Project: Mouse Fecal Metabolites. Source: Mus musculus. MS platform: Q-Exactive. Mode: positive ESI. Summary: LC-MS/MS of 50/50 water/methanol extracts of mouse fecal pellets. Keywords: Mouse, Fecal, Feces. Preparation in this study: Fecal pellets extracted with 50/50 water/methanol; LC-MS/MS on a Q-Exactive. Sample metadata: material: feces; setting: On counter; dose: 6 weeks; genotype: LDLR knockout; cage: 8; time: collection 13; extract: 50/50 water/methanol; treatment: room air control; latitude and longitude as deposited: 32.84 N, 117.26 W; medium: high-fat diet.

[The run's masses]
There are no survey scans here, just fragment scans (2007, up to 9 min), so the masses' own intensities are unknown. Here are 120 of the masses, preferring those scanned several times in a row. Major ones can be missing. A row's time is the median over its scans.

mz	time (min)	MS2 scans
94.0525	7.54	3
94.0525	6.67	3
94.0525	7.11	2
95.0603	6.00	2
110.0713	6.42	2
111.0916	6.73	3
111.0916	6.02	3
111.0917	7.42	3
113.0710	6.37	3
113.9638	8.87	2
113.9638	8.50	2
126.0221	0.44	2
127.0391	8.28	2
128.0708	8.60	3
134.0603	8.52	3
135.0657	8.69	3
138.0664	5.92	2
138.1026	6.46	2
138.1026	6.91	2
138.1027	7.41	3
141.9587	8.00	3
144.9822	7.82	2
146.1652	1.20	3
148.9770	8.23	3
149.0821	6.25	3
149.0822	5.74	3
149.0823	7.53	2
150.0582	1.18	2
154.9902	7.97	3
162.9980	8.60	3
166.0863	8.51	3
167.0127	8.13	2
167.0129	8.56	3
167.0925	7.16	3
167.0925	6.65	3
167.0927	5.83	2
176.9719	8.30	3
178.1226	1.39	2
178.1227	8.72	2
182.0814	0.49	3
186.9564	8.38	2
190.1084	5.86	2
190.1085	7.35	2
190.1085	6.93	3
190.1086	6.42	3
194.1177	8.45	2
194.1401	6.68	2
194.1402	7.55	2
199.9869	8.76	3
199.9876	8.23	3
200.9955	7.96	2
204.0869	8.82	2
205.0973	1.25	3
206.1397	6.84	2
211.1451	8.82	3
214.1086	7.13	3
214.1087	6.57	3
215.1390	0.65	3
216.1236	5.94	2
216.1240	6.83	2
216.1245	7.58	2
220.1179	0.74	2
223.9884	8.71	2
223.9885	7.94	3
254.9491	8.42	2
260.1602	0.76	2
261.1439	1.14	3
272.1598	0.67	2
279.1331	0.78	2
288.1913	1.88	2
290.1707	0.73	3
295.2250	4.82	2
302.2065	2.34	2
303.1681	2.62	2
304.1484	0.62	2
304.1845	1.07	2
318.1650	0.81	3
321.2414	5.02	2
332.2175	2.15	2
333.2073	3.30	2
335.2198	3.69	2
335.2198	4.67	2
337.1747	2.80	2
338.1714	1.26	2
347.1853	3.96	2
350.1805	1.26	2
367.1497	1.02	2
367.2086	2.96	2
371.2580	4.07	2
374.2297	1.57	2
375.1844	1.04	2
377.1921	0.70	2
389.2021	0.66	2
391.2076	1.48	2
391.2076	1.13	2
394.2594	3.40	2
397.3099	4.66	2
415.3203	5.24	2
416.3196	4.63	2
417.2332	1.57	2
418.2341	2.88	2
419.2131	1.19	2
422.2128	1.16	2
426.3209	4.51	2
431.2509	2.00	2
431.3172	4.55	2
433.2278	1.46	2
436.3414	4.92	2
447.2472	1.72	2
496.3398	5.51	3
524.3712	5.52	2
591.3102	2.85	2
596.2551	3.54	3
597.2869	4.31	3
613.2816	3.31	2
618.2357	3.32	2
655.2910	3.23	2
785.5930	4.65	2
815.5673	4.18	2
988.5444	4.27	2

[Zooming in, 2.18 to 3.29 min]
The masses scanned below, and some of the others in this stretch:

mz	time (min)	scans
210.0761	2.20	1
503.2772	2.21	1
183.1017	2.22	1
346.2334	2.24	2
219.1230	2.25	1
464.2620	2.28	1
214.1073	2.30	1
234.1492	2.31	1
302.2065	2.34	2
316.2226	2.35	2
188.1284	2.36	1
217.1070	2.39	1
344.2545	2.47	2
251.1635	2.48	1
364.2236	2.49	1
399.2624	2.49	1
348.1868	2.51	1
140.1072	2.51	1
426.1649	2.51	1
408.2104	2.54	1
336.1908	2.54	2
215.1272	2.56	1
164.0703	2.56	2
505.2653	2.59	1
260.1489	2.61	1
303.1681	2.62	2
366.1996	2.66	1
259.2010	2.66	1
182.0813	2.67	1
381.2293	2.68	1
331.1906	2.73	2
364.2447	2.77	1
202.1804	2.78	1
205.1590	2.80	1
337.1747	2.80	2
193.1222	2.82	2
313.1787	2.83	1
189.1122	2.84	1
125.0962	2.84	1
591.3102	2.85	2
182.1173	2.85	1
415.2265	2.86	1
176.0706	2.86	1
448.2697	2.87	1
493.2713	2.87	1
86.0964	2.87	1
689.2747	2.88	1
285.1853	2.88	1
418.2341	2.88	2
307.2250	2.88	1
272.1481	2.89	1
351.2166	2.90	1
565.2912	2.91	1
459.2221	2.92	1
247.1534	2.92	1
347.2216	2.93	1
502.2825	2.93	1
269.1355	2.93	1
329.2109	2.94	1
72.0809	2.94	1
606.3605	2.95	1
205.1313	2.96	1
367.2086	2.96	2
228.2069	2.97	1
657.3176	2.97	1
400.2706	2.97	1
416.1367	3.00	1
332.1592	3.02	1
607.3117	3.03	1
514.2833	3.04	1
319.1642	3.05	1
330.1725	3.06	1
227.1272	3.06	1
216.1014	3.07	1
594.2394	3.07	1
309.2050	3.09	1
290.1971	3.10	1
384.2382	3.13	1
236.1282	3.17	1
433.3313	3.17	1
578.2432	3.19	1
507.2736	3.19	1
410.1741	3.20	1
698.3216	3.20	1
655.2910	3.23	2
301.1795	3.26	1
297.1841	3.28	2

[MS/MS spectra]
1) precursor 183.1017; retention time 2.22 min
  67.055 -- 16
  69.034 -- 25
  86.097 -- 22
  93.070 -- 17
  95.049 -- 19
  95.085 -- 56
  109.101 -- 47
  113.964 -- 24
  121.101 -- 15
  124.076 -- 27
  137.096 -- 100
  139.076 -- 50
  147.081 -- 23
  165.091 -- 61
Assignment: Fragment formulas: 165.091 C10H13O2+, 139.076 C8H11O2+, 137.096 C9H13O+, 95.085 C7H11+. Formula only (level 4): ion C10H15O3+; adduct uncertain.

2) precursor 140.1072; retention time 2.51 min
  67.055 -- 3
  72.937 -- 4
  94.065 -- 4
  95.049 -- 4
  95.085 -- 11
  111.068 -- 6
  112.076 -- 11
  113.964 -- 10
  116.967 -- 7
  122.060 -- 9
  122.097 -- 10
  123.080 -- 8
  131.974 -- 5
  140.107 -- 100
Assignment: Ion formula C8H14NO+; adduct and structure open. Estimated probability 0.91.

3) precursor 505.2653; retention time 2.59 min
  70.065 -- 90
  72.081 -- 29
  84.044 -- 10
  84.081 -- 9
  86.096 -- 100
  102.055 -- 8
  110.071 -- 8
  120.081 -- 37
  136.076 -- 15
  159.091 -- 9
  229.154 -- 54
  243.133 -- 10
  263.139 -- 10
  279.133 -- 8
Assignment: Ion C25H37N4O7+, likely [M+H]+ of C25H36N4O7; structure open. Estimated probability 0.94.

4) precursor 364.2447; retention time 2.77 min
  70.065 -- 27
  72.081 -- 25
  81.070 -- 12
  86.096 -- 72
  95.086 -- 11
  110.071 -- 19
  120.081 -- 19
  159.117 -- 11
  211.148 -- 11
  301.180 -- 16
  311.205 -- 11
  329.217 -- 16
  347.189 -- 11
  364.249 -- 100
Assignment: Low-mass fragments fit 120.081 C8H10N+, 86.096 C5H12N+, 81.070 C6H9+, 72.081 C4H10N+, 70.065 C4H8N+.

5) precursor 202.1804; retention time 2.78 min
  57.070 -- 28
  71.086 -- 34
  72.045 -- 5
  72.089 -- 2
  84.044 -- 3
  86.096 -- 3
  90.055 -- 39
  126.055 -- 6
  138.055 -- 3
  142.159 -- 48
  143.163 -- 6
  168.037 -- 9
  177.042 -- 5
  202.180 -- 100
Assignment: Assigned product ions: 142.159 C9H20N+, 90.055 C3H8NO2+, 71.086 C5H11+, 57.070 C4H9+. Ion C11H24NO2+, likely [M+H]+ of C11H23NO2; structure open. Estimated probability 0.97. Class: Carboxylic acids and derivatives.

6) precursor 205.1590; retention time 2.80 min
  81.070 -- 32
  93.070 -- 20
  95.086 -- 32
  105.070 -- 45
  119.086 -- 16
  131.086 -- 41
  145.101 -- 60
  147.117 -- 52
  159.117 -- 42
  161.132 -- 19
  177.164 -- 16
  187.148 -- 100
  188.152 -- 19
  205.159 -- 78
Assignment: Peaks explained: 187.148 C14H19+, 147.117 C11H15+, 145.101 C11H13+, 105.070 C8H9+. Ion formula C14H21O+; adduct and structure open. Estimated probability 1.00.

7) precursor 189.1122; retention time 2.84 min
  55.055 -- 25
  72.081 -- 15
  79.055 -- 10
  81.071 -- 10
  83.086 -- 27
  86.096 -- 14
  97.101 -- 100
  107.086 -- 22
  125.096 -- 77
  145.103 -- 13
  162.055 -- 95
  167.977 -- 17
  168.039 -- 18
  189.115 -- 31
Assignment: Losses from the precursor: CH2O2 + H2O to 125.096. Low-mass fragments fit 97.101 C7H13+, 86.096 C5H12N+, 83.086 C6H11+, 72.081 C4H10N+, 55.055 C4H7+.

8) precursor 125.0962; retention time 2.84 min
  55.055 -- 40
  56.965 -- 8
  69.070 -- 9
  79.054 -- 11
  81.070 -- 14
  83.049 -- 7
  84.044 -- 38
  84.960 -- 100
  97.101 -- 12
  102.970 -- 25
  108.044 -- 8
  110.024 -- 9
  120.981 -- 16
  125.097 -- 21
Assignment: Losses from the precursor: CO to 97.101, C2H6O to 79.054. Fragment formulas: 81.070 C6H9+, 55.055 C4H7+. Ion C8H13O+, likely [M+H]+ of C8H12O; structure open. Some main peaks are unassigned, so the spectrum may be mixed.

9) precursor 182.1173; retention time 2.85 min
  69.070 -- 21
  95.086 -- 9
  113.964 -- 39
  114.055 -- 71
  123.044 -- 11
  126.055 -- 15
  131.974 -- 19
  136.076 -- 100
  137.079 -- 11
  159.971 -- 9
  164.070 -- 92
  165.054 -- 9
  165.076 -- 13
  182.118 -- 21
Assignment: Losses from the precursor: C2H6O to 136.076, C4H8 to 126.055, C3H9N to 123.044, C5H8 to 114.055. Assigned ions: 136.076 C8H10NO+, 126.055 C6H8NO2+, 114.055 C5H8NO2+, 69.070 C5H9+. Ion C10H16NO2+, likely [M+H]+ of C10H15NO2; structure open. Estimated probability 0.86.

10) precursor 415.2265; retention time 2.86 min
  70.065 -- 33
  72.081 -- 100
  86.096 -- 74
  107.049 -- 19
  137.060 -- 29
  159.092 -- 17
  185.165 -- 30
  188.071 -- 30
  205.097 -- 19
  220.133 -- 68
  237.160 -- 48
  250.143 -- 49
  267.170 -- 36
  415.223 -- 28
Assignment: Low-mass fragments fit 159.092 C10H11N2+, 86.096 C5H12N+, 72.081 C4H10N+, 70.065 C4H8N+. Candidate ion formulas, none certain: C20H35N2O5S+, score 0.21.

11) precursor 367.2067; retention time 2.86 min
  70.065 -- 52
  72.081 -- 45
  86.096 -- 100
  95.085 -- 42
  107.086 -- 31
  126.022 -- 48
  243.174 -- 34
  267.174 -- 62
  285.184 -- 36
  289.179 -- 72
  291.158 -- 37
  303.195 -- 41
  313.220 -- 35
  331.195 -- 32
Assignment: Low-mass fragments fit 107.086 C8H11+, 95.085 C7H11+, 86.096 C5H12N+, 72.081 C4H10N+, 70.065 C4H8N+.

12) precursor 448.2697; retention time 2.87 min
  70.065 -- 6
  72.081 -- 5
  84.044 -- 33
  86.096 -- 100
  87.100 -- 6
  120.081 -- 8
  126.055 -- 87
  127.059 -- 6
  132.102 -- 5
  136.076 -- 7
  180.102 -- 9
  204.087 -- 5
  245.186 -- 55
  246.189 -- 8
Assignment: Low-mass fragments fit 120.081 C8H10N+, 86.096 C5H12N+, 84.044 C4H6NO+, 70.065 C4H8N+.

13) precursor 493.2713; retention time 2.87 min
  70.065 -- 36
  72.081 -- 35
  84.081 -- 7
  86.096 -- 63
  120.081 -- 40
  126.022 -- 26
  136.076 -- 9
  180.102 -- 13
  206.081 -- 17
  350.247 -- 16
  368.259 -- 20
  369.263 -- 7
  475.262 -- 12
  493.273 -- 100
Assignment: Losses from the precursor: H2O to 475.262. Low-mass fragments fit 120.081 C8H10N+, 86.096 C5H12N+, 84.081 C5H10N+, 72.081 C4H10N+, 70.065 C4H8N+. Candidate ion formulas, none certain: C29H37N2O5+, score 0.45; C26H41N2O5S+, score 0.26.

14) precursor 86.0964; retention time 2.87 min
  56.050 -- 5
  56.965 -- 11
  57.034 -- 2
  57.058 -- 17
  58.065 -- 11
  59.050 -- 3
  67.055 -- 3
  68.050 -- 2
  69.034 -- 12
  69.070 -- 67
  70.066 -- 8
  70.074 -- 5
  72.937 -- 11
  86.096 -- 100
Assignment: Losses from the precursor: NH3 to 69.070, C2H4 to 58.065. Ion C5H12N+, likely [M+H]+ of C5H11N; structure open. Estimated probability 0.79.
Possible structures for C5H11N [M+H]+ (probability):
  Piperidine, C1CCNCC1 (0.16)
  pentan-2-imine, CCCC(C)=N (0.04)
  2-Methylpyrrolidine, CC1CCCN1 (0.03)
  none of these (0.77)

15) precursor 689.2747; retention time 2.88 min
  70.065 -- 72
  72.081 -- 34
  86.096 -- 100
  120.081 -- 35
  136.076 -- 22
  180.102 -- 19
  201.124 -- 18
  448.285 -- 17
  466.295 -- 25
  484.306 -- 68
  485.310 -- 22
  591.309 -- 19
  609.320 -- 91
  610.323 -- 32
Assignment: Losses from the precursor: SO3 to 609.320. Low-mass fragments fit 120.081 C8H10N+, 86.096 C5H12N+, 72.081 C4H10N+, 70.065 C4H8N+.

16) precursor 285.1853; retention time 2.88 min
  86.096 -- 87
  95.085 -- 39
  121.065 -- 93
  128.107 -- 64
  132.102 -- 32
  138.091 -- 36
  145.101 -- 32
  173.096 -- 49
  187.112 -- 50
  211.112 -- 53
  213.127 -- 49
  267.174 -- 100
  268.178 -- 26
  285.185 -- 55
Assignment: Losses from the precursor: H2O to 267.174. Low-mass fragments fit 145.101 C11H13+, 95.085 C7H11+, 86.096 C5H12N+.

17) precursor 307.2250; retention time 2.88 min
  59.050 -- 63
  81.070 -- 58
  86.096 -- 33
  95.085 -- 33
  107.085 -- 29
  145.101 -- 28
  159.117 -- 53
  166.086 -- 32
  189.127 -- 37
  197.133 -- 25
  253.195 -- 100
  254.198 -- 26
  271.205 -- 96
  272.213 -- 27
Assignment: Losses from the precursor: 2 H2O to 271.205, 3 H2O to 253.195. Low-mass fragments fit 159.117 C12H15+, 95.085 C7H11+, 86.096 C5H12N+, 81.070 C6H9+, 59.050 C3H7O+.

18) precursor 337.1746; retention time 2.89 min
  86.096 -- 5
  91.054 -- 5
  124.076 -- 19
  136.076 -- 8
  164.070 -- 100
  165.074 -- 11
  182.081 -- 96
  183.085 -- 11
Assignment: Ion C17H25N2O5+, likely [M+H]+ of C17H24N2O5; structure open. This scan alone may not settle the call. Estimated probability 0.81.

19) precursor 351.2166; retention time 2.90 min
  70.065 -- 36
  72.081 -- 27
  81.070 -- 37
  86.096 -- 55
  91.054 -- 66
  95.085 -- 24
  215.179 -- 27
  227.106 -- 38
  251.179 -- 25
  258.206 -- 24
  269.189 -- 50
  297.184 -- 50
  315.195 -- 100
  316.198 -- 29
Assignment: Losses from the precursor: 2 H2O to 315.195, 3 H2O to 297.184. Low-mass fragments fit 91.054 C7H7+, 86.096 C5H12N+, 81.070 C6H9+, 72.081 C4H10N+, 70.065 C4H8N+.

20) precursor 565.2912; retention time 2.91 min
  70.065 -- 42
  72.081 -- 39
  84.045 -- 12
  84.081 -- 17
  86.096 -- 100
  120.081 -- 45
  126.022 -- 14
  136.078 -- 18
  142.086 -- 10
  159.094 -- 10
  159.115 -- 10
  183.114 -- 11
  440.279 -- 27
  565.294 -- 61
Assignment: Low-mass fragments fit 120.081 C8H10N+, 86.096 C5H12N+, 84.081 C5H10N+, 72.081 C4H10N+, 70.065 C4H8N+.

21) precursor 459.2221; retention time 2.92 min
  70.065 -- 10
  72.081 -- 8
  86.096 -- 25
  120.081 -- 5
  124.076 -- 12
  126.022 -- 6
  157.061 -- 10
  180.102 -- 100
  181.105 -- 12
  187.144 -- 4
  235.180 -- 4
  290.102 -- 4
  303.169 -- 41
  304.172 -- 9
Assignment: Low-mass fragments fit 86.096 C5H12N+, 72.081 C4H10N+, 70.065 C4H8N+.

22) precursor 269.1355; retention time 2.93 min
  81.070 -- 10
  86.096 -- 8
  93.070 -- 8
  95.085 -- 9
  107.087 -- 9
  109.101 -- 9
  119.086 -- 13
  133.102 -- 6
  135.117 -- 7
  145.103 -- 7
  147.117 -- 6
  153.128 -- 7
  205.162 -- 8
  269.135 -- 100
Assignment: Low-mass fragments fit 119.086 C9H11+, 109.101 C8H13+, 107.087 C8H11+, 95.085 C7H11+, 81.070 C6H9+.

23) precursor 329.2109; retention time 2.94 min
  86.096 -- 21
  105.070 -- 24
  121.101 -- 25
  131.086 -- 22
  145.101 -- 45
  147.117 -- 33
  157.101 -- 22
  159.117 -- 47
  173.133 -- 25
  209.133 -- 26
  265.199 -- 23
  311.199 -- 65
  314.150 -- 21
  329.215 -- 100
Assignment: Losses from the precursor: H2O to 311.199. Low-mass fragments fit 173.133 C13H17+, 159.117 C12H15+, 147.117 C11H15+, 145.101 C11H13+, 121.101 C9H13+.

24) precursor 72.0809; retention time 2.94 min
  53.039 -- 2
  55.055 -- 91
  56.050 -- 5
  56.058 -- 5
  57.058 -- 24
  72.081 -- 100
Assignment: Losses from the precursor: NH3 to 55.055. Fragment formulas: 56.050 C3H6N+, 55.055 C4H7+. Ion formula C4H10N+; adduct and structure open. Estimated probability 1.00.

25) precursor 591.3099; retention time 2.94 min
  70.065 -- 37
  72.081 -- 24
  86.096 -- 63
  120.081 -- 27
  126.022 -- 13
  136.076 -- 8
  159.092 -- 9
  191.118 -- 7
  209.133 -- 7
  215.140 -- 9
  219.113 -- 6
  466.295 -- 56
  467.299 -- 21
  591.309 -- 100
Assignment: Ion formula C31H47N2O7S+; adduct and structure open. This scan alone may not settle the call. Estimated probability 0.90.

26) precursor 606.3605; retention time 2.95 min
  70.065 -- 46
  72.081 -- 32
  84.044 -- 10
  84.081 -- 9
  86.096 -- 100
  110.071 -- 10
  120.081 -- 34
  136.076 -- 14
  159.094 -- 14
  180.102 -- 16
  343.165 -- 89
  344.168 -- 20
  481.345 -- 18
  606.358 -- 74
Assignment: Low-mass fragments fit 120.081 C8H10N+, 86.096 C5H12N+, 84.044 C4H6NO+, 72.081 C4H10N+, 70.065 C4H8N+.

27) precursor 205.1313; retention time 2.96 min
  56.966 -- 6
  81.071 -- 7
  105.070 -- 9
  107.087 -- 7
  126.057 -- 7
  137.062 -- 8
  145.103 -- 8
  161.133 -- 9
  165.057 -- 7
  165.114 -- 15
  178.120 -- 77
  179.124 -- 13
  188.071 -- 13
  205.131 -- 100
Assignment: Losses from the precursor: HCN to 178.120. Ion formula probably C10H18N2NaO+. This scan alone may not settle the call. Estimated probability 0.83.

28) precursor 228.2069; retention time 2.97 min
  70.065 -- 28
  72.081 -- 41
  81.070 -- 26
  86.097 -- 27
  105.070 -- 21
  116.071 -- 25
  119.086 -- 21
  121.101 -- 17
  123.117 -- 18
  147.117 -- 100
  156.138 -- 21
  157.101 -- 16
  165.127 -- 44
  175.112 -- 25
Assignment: Ion formula probably C12H26N3O+. This spectrum alone may not be enough to confirm it. Estimated probability 0.80.

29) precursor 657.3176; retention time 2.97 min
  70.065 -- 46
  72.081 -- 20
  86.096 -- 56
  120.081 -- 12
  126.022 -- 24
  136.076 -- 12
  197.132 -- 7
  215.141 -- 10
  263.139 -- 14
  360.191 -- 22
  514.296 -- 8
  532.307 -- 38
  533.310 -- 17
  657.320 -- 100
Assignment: Low-mass fragments fit 120.081 C8H10N+, 86.096 C5H12N+, 72.081 C4H10N+, 70.065 C4H8N+.

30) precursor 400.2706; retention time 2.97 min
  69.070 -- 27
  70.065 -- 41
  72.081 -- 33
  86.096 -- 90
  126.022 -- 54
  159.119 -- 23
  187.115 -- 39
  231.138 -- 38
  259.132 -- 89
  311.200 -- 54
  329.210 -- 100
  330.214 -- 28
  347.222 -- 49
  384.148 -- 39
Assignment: Ion formula probably C21H38NO6+. Estimated probability 0.88. Class: Steroids and steroid derivatives. This scan alone may not settle the call.

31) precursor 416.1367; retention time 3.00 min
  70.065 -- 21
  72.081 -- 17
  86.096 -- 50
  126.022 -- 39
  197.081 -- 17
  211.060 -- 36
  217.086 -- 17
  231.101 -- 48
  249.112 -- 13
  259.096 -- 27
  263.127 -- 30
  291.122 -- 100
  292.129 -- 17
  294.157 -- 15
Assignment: Fragments: 291.122 C16H19O5+, 263.127 C15H19O4+, 231.101 C14H15O3+, 211.060 C10H11O5+, 126.022 C2H8NO3S+, 86.096 C5H12N+. Ion C18H26NO8S+, likely [M+H]+ of C18H25NO8S; structure open. Estimated probability 0.77.
Possible structures for C18H25NO8S [M+H]+ (probability):
  COC1=C(OC)C(=O)C(CC=C(C)CCC(=O)NCCS(=O)(=O)O)=C(C)C1=O (in silico) (0.21)
  none of these (0.79)

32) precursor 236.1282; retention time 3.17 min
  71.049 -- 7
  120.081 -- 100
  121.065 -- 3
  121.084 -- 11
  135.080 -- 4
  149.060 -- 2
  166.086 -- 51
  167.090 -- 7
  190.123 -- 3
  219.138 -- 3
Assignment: [M+H]+ of Phe-C4:0 (C13H17NO3); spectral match. CCCC(=O)NC(Cc1ccccc1)C(=O)O

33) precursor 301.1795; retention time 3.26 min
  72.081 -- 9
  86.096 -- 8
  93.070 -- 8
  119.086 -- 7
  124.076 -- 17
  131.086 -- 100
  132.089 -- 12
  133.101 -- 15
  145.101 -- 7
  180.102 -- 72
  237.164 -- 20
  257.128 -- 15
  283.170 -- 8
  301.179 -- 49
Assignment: Ion formula C19H25O3+; adduct and structure open. Estimated probability 0.97.

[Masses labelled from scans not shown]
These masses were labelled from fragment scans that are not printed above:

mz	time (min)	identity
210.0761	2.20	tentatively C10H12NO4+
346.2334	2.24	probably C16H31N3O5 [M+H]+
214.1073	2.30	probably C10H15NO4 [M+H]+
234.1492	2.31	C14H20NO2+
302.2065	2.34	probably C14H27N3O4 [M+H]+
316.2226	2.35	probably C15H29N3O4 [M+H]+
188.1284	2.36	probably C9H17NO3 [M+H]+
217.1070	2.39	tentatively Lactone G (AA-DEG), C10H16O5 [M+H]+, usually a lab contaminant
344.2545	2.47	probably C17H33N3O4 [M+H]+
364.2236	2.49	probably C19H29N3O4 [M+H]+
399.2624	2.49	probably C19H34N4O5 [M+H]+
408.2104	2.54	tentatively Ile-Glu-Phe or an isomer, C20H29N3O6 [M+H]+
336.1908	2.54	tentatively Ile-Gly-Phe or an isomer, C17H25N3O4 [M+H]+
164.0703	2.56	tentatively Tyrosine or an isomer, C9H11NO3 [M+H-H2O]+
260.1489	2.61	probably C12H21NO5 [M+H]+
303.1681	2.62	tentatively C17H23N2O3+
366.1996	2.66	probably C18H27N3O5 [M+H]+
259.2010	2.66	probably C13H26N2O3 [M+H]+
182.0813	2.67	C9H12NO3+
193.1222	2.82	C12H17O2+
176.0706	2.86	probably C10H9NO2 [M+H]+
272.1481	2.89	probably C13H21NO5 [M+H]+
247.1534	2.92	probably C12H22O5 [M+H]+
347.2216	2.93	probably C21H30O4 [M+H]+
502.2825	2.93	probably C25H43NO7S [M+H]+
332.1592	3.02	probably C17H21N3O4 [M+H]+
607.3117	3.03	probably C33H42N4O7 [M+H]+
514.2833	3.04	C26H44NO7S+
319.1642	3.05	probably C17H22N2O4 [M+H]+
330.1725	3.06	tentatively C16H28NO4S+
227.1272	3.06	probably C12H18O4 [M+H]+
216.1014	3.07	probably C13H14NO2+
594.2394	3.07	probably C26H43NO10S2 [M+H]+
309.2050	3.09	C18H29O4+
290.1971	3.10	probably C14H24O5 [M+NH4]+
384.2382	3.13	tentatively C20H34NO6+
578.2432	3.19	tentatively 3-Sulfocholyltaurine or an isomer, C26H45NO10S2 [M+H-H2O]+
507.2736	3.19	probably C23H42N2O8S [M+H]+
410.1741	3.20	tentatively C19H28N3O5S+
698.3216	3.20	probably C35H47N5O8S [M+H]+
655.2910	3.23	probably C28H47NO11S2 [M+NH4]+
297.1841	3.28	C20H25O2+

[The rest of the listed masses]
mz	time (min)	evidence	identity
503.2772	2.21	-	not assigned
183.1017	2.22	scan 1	C10H15O3+
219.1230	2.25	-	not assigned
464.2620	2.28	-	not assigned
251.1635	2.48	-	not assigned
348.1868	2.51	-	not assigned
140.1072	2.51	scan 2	C8H14NO+
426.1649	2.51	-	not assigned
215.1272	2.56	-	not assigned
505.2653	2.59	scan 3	probably C25H36N4O7 [M+H]+
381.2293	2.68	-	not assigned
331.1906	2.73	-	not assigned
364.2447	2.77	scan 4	not assigned
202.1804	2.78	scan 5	probably C11H23NO2 [M+H]+
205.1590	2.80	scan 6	C14H21O+
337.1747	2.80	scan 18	probably C17H24N2O5 [M+H]+
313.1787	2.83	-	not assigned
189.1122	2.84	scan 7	not assigned
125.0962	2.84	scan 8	probably C8H12O [M+H]+ (the spectrum may be mixed)
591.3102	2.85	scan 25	probably C31H47N2O7S+
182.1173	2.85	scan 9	probably C10H15NO2 [M+H]+
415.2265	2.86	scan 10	not assigned
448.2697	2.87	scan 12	not assigned
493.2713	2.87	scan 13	not assigned
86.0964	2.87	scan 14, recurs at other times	probably C5H11N [M+H]+ (perhaps background, or a peak's tail)
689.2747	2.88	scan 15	not assigned
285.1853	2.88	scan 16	not assigned
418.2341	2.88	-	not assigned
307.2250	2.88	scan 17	not assigned
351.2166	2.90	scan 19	not assigned
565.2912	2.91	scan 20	not assigned
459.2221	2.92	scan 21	not assigned
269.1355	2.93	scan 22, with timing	probably [M+Na]+ of the molecule that gives 247.1534 (C12H22O5)
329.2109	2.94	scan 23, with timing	probably [M+H-H2O]+ of the molecule that gives 347.2216 (C21H30O4)
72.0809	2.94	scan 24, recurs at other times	C4H10N+ (perhaps background, or a peak's tail)
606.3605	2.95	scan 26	not assigned
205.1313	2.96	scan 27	tentatively C10H18N2NaO+
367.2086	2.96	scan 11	not assigned
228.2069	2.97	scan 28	tentatively C12H26N3O+
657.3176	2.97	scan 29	not assigned
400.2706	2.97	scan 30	tentatively C21H38NO6+
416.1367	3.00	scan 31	probably C18H25NO8S [M+H]+
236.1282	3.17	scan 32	putatively Phe-C4:0, C13H17NO3 [M+H]+
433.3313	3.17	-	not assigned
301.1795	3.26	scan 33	C19H25O3+

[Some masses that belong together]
- At 2.92 min, 2 masses probably come from one molecule, C12H22O5: 247.1534 [M+H]+ and 269.1355 [M+Na]+.
- At 2.93 min, 2 masses probably come from one molecule, C21H30O4: 347.2216 [M+H]+ and 329.2109 [M+H-H2O]+.